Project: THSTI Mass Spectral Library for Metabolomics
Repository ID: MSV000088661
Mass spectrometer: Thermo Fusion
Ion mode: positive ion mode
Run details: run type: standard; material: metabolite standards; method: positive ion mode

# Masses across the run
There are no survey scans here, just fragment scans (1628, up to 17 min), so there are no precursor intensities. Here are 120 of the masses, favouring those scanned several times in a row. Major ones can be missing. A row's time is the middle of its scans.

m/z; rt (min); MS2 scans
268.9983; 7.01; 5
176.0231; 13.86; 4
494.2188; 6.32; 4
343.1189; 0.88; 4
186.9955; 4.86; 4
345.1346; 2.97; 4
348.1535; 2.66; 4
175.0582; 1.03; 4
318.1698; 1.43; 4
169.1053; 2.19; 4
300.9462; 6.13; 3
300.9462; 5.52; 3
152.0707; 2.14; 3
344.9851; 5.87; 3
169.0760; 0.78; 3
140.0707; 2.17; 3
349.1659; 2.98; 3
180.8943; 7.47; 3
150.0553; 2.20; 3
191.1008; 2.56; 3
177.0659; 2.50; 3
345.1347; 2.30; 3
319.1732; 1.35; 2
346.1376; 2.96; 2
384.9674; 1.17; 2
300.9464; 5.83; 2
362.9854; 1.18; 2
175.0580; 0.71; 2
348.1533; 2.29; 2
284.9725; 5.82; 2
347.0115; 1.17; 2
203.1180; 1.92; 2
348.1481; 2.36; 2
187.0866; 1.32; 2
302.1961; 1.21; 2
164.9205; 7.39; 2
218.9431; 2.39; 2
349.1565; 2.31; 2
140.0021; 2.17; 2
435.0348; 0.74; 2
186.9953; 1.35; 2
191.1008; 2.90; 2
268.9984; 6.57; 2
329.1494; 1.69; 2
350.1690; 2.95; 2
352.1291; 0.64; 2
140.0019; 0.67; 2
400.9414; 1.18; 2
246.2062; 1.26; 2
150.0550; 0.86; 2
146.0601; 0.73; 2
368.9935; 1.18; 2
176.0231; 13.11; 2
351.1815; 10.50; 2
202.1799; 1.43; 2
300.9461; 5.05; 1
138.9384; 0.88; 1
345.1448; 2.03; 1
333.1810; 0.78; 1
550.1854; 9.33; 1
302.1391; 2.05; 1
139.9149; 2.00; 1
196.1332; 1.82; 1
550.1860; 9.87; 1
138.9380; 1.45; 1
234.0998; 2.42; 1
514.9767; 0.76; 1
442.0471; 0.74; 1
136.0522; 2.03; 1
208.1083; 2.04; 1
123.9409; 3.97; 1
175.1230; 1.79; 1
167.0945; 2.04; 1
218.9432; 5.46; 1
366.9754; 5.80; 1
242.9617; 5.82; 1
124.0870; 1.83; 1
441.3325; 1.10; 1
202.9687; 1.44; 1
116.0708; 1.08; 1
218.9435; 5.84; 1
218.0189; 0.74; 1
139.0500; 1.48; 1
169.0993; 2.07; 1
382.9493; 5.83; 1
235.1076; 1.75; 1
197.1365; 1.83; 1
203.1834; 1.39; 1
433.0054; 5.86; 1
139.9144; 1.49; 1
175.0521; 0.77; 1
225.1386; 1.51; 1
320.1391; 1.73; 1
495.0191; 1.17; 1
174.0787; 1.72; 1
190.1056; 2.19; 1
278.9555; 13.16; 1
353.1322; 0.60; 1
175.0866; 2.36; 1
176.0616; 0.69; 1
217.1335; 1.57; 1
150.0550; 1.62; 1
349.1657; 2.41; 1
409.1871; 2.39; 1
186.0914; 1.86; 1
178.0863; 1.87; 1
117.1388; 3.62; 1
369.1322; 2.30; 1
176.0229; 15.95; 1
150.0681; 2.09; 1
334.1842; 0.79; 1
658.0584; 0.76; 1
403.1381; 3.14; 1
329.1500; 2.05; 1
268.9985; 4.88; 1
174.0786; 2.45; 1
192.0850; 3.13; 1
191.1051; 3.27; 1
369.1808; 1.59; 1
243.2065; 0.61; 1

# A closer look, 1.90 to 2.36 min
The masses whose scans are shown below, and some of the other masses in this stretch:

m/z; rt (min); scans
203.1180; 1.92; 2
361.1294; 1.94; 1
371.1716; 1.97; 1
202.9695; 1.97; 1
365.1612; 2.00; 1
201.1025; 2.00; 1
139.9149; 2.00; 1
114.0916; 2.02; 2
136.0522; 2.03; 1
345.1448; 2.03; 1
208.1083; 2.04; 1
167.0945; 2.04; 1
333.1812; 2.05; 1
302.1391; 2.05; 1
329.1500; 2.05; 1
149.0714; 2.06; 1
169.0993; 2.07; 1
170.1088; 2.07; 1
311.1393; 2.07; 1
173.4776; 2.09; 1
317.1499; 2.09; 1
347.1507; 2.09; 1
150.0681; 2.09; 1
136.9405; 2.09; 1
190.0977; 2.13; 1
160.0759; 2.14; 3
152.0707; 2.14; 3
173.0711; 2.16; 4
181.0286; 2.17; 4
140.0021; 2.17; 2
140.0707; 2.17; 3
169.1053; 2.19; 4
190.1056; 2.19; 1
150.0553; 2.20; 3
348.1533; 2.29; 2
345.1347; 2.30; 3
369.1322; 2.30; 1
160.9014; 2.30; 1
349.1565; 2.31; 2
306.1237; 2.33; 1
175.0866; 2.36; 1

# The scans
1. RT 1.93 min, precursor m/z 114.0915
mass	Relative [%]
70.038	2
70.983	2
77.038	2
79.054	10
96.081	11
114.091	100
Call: C6H12NO+; most likely C6H11NO as [M+H]+. No structure assigned. Confidence 0.89.
Chance of each structure for C6H11NO [M+H]+: 8-oxa-3-azabicyclo[3.2.1]octane, C1CC2CNCC1O2 (0.13); [(4R)-4-aminocyclopenten-1-yl]methanol, NC1CC=C(CO)C1 (0.03); 5-aminobicyclo[2.1.1]hexan-2-ol, NC1C2CC(O)C1C2 (0.03); not listed (0.81)
Peaks: 79.054 C6H7+; 96.081 C6H10N+; 114.091 precursor

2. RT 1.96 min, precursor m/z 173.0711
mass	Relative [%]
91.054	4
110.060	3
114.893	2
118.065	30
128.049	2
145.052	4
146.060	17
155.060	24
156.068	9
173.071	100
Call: C10H9N2O+; most likely C10H8N2O as [M+H]+. No structure assigned. Confidence 0.94.
Peaks: 91.054 C7H7+; 118.065 C8H8N+; 128.049 C9H6N+; 145.052 C9H7NO+•; 146.060 C9H8NO+; 155.060 C10H7N2+; 156.068 C10H8N2+•; 173.071 precursor

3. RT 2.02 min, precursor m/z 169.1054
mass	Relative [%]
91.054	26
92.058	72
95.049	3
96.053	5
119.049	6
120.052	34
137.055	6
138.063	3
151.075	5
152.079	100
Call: Composition C9H14NO2+; not identified further. The selected precursor is its M+1 isotope peak.

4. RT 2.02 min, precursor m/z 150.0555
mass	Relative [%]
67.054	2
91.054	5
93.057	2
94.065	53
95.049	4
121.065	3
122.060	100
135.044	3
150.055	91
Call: Composition C8H8NO2+; not identified further. Confidence 1.00.
Peaks: 91.054 C7H7+; 94.065 C6H8N+; 122.060 C7H8NO+; 150.055 precursor

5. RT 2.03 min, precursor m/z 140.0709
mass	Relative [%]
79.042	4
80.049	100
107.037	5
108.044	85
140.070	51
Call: C7H10NO2+; most likely C7H9NO2 as [M+H]+. No structure assigned. Confidence 0.92.
Peaks: 80.049 C5H6N+; 108.044 C6H6NO+; 140.070 precursor

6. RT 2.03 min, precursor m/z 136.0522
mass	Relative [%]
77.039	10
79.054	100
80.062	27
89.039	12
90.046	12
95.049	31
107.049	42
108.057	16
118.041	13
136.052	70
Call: Neutral losses: H2O to 118.041, CO to 108.057, CH2O2 to 90.046. Fragments with one fitting formula: 107.049 C7H7O+, 95.049 C6H7O+, 89.039 C7H5+, 79.054 C6H7+, 77.039 C6H5+. Formula candidates: C4H11NO2P+, score 0.10.

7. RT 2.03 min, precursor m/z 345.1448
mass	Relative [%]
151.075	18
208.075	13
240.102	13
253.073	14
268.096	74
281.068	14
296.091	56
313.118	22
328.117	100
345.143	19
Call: Tentative composition C18H21N2O5+. Confidence 0.89.
Peaks: 151.075 C9H11O2+; 208.075 C14H10NO+; 240.102 C15H14NO2+; 253.073 C15H11NO3+•; 268.096 C16H14NO3+; 281.068 C16H11NO4+•; 296.091 C17H14NO4+; 313.118 C17H17N2O4+; 328.117 C18H18NO5+; 345.143 precursor

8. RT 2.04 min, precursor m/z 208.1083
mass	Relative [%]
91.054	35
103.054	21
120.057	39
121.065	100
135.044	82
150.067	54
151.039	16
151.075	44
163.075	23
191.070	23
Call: C10H14N3O2+; most likely C10H13N3O2 as [M+H]+. No structure assigned. Confidence 0.83.
Peaks: 91.054 C7H7+; 103.054 C8H7+; 120.057 C8H8O+•; 121.065 C8H9O+; 135.044 C8H7O2+; 150.067 C9H10O2+•; 151.075 C9H11O2+

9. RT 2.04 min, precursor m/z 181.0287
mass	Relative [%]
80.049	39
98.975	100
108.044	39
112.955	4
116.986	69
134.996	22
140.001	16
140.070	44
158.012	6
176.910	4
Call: Likely calcium adduct ion: CaC6H9N2O2+. Confidence 0.89.

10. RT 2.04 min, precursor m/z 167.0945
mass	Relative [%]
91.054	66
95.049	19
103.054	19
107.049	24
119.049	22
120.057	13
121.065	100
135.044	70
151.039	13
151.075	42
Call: Fragments with one fitting formula: 121.065 C8H9O+, 107.049 C7H7O+, 95.049 C6H7O+, 91.054 C7H7+.

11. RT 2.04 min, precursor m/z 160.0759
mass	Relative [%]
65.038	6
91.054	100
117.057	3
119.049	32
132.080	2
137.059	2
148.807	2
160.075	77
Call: Composition C10H10NO+; not identified further. Possibly formed in the source. Confidence 1.00.
Peaks: 65.038 C5H5+; 91.054 C7H7+; 119.049 C8H7O+; 160.075 precursor

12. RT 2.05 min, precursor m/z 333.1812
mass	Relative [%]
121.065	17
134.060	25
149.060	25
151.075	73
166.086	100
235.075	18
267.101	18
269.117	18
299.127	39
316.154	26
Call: Tentative composition C18H25N2O4+. Confidence 0.59.
Peaks: 121.065 C8H9O+; 134.060 C8H8NO+; 149.060 C9H9O2+; 151.075 C9H11O2+; 166.086 C9H12NO2+; 269.117 C17H17O3+; 316.154 C18H22NO4+

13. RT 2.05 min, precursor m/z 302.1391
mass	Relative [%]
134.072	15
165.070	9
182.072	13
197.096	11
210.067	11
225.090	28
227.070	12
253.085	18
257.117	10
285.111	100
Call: Composition C17H20NO4+; not identified further. Confidence 0.99.
Peaks: 134.072 C9H10O+•; 165.070 C13H9+; 182.072 C13H10O+•; 197.096 C14H13O+; 210.067 C14H10O2+•; 225.090 C15H13O2+; 227.070 C14H11O3+; 253.085 C16H13O3+; 257.117 C16H17O3+; 285.111 C17H17O4+

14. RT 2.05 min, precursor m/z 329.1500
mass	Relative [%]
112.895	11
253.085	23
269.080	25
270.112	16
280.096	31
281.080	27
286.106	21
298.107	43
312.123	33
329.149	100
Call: C18H21N2O4+; most likely C18H20N2O4 as [M+H]+. No structure assigned. Confidence 0.92.
Peaks: 253.085 C16H13O3+; 269.080 C16H13O4+; 270.112 C16H16NO3+; 280.096 C17H14NO3+; 298.107 C17H16NO4+; 312.123 C18H18NO4+; 329.149 precursor

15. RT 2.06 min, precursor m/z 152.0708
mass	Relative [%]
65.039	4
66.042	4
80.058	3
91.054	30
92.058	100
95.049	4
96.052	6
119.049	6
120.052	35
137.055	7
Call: Composition C8H10NO2+; not identified further. Much of the strong signal is not assigned to this ion.

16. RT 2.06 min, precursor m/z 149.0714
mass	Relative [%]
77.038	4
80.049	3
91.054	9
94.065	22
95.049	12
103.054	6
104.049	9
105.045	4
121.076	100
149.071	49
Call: C8H9N2O+; most likely C8H8N2O as [M+H]+. No structure assigned. Confidence 0.70.
Peaks: 77.038 C6H5+; 91.054 C7H7+; 94.065 C6H8N+; 95.049 C6H7O+; 104.049 C7H6N+; 121.076 C7H9N2+; 149.071 precursor

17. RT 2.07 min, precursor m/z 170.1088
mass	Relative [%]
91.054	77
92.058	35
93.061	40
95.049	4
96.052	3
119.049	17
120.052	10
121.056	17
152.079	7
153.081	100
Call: Tentative composition C9H14NO2+. The selected precursor is its M+2 isotope peak.

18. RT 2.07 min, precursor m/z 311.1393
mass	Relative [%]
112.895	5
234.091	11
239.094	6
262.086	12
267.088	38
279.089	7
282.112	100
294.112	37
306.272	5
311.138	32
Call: C18H19N2O3+; most likely C18H18N2O3 as [M+H]+. No structure assigned. Confidence 0.94.
Chance of each structure for C18H18N2O3 [M+H]+: COc1cc(C2NCCc3c2[nH]c2ccc(O)cc32)ccc1O (in silico) (0.08); COc1cc(C2NCCc3c2[nH]c2cccc(O)c32)ccc1O (in silico) (0.04); COc1ccc(C2NCCc3c2[nH]c2ccc(O)cc32)c(O)c1 (0.03); not listed (0.85)
Peaks: 234.091 C16H12NO+; 262.086 C17H12NO2+; 267.088 C16H13NO3+•; 282.112 C17H16NO3+; 294.112 C18H16NO3+; 311.138 precursor

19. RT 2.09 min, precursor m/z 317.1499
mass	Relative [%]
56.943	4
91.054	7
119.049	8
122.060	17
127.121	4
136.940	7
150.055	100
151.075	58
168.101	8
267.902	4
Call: C17H21N2O4+; most likely C17H20N2O4 as [M+H]+. No structure assigned. Confidence 0.81.
Peaks: 91.054 C7H7+; 119.049 C8H7O+; 122.060 C7H8NO+; 150.055 C8H8NO2+; 151.075 C9H11O2+; 168.101 C9H14NO2+

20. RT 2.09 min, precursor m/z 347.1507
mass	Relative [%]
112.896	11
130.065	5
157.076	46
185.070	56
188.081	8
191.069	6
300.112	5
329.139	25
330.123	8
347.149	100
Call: Tentative composition C20H19N4O2+. Confidence 0.79.
Peaks: 130.065 C9H8N+; 157.076 C10H9N2+; 185.070 C11H9N2O+; 188.081 C10H10N3O+; 191.069 C9H9N3O2+•; 329.139 C20H17N4O+; 330.123 C20H16N3O2+; 347.149 precursor

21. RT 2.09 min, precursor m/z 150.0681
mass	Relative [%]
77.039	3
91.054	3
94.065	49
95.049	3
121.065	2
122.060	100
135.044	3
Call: Fragments with one fitting formula: 94.065 C6H8N+.

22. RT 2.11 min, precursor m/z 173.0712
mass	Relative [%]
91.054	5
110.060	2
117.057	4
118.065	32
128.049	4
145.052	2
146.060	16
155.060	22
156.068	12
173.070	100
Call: Composition C10H9N2O+; not identified further. Confidence 1.00.
Peaks: 91.054 C7H7+; 117.057 C8H7N+•; 118.065 C8H8N+; 128.049 C9H6N+; 146.060 C9H8NO+; 155.060 C10H7N2+; 156.068 C10H8N2+•; 173.070 precursor

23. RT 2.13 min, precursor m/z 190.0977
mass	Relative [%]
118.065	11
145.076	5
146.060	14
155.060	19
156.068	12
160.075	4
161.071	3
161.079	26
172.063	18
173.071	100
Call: C10H12N3O+; most likely C10H11N3O as [M+H]+. No structure assigned. Confidence 0.74.
Peaks: 118.065 C8H8N+; 145.076 C9H9N2+; 146.060 C9H8NO+; 155.060 C10H7N2+; 156.068 C10H8N2+•; 172.063 C10H8N2O+•; 173.071 C10H9N2O+

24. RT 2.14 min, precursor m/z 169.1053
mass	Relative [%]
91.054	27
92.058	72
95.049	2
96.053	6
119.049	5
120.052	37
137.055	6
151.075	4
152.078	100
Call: Composition C9H14NO2+; not identified further. The selected precursor is its M+1 isotope peak.

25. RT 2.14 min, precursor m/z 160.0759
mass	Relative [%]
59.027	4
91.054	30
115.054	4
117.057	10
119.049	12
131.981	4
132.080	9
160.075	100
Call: Composition C10H10NO+; not identified further. Confidence 1.00.
Peaks: 91.054 C7H7+; 115.054 C9H7+; 117.057 C8H7N+•; 119.049 C8H7O+; 132.080 C9H10N+; 160.075 precursor

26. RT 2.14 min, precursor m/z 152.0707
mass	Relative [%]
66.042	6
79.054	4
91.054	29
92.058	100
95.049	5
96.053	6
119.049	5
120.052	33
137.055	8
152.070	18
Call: Composition C8H10NO2+; not identified further. Much of the strong signal is not assigned to this ion.

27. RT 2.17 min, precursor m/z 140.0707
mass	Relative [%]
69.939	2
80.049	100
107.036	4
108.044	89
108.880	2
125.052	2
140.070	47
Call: C7H10NO2+; most likely C7H9NO2 as [M+H]+. No structure assigned. Confidence 0.92.
Peaks: 80.049 C5H6N+; 108.044 C6H6NO+; 140.070 precursor

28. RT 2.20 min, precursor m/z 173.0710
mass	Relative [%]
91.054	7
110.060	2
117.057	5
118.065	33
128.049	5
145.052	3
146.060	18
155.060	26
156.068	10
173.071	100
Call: Composition C10H9N2O+; not identified further. Confidence 1.00.
Peaks: 91.054 C7H7+; 117.057 C8H7N+•; 118.065 C8H8N+; 128.049 C9H6N+; 145.052 C9H7NO+•; 146.060 C9H8NO+; 155.060 C10H7N2+; 156.068 C10H8N2+•; 173.071 precursor

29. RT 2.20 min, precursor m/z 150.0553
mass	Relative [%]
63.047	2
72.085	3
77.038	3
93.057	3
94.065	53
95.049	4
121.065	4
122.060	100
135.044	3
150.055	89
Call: Composition C8H8NO2+; not identified further. Confidence 1.00.
Peaks: 94.065 C6H8N+; 122.060 C7H8NO+; 150.055 precursor

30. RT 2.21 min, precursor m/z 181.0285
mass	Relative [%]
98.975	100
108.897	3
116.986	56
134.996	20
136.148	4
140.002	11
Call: Likely inorganic or metal-containing ion. Confidence 0.80.

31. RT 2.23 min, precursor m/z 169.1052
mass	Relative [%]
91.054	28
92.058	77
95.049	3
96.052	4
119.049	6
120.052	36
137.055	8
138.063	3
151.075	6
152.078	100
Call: Composition C9H14NO2+; not identified further. The selected precursor is its M+1 isotope peak.

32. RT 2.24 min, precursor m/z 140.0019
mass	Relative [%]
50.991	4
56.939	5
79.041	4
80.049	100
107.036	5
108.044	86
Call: Unassigned.

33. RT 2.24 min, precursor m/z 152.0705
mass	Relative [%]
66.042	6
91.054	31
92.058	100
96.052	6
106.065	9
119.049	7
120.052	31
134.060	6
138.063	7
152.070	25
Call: Composition C8H10NO2+; not identified further. Much of the strong signal is not assigned to this ion.

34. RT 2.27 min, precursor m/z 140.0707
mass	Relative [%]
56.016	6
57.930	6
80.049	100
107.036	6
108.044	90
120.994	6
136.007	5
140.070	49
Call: C7H10NO2+; most likely C7H9NO2 as [M+H]+. No structure assigned. Confidence 0.92.
Peaks: 80.049 C5H6N+; 108.044 C6H6NO+; 140.070 precursor

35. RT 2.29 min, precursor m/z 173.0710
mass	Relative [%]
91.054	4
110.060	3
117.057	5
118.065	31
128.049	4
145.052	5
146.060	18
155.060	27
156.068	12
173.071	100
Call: Composition C10H9N2O+; not identified further. Confidence 1.00.
Peaks: 91.054 C7H7+; 117.057 C8H7N+•; 118.065 C8H8N+; 128.049 C9H6N+; 145.052 C9H7NO+•; 146.060 C9H8NO+; 155.060 C10H7N2+; 156.068 C10H8N2+•; 173.071 precursor

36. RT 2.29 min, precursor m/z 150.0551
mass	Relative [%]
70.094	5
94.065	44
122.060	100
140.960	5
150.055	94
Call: C8H8NO2+; most likely C8H7NO2 as [M+H]+. No structure assigned. Confidence 0.94.
Chance of each structure for C8H7NO2 [M+H]+: 4-Hydroxymandelonitrile, N#CC(O)c1ccc(O)cc1 (0.30); not listed (0.70)
Peaks: 94.065 C6H8N+; 122.060 C7H8NO+; 150.055 precursor

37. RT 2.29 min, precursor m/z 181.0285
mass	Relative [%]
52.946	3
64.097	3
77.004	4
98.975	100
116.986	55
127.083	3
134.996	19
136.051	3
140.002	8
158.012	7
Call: Likely calcium adduct ion: CaC6H9N2O2+. Confidence 0.89.

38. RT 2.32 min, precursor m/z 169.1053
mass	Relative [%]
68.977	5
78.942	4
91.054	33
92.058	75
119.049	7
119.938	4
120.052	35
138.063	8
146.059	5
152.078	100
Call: Composition C9H14NO2+; not identified further. The selected precursor is its M+1 isotope peak.

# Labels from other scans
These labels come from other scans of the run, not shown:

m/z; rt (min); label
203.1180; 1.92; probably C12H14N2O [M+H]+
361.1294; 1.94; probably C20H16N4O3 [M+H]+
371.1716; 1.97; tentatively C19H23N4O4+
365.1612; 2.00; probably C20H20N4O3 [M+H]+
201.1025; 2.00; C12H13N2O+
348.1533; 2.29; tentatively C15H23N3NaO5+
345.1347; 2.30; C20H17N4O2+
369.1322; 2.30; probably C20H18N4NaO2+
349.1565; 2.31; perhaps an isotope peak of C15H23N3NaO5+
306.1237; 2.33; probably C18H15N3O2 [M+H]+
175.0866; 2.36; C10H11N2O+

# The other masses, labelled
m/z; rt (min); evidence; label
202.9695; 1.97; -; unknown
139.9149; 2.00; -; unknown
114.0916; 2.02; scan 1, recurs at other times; probably C6H11NO [M+H]+ (perhaps background, or a peak's tail)
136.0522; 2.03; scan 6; unknown
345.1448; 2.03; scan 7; tentatively C18H21N2O5+
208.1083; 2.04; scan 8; probably C10H13N3O2 [M+H]+
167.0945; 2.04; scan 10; unknown
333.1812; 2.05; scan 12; tentatively C18H25N2O4+
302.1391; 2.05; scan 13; C17H20NO4+
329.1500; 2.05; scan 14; probably C18H20N2O4 [M+H]+
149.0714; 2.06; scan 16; probably C8H8N2O [M+H]+
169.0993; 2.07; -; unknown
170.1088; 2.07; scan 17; perhaps an isotope peak of C9H14NO2+
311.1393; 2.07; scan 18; probably C18H18N2O3 [M+H]+
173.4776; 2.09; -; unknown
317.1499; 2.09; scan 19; probably C17H20N2O4 [M+H]+
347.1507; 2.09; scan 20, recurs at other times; tentatively C20H19N4O2+ (perhaps background, or a peak's tail)
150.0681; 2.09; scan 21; unknown
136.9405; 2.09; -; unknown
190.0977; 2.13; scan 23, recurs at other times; probably C10H11N3O [M+H]+ (perhaps background, or a peak's tail)
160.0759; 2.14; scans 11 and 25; C10H10NO+
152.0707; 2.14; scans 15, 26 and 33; probably C8H10NO2+ (the spectrum may be mixed)
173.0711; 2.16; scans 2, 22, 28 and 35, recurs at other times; probably C10H8N2O [M+H]+ (perhaps background, or a peak's tail)
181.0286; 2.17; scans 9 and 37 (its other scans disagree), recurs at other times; probably a calcium adduct ion (perhaps background, or a peak's tail)
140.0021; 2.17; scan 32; unknown
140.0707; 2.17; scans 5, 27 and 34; probably C7H9NO2 [M+H]+
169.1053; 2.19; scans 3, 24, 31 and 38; perhaps an isotope peak of C9H14NO2+
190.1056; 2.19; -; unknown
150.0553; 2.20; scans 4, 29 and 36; probably C8H7NO2 [M+H]+
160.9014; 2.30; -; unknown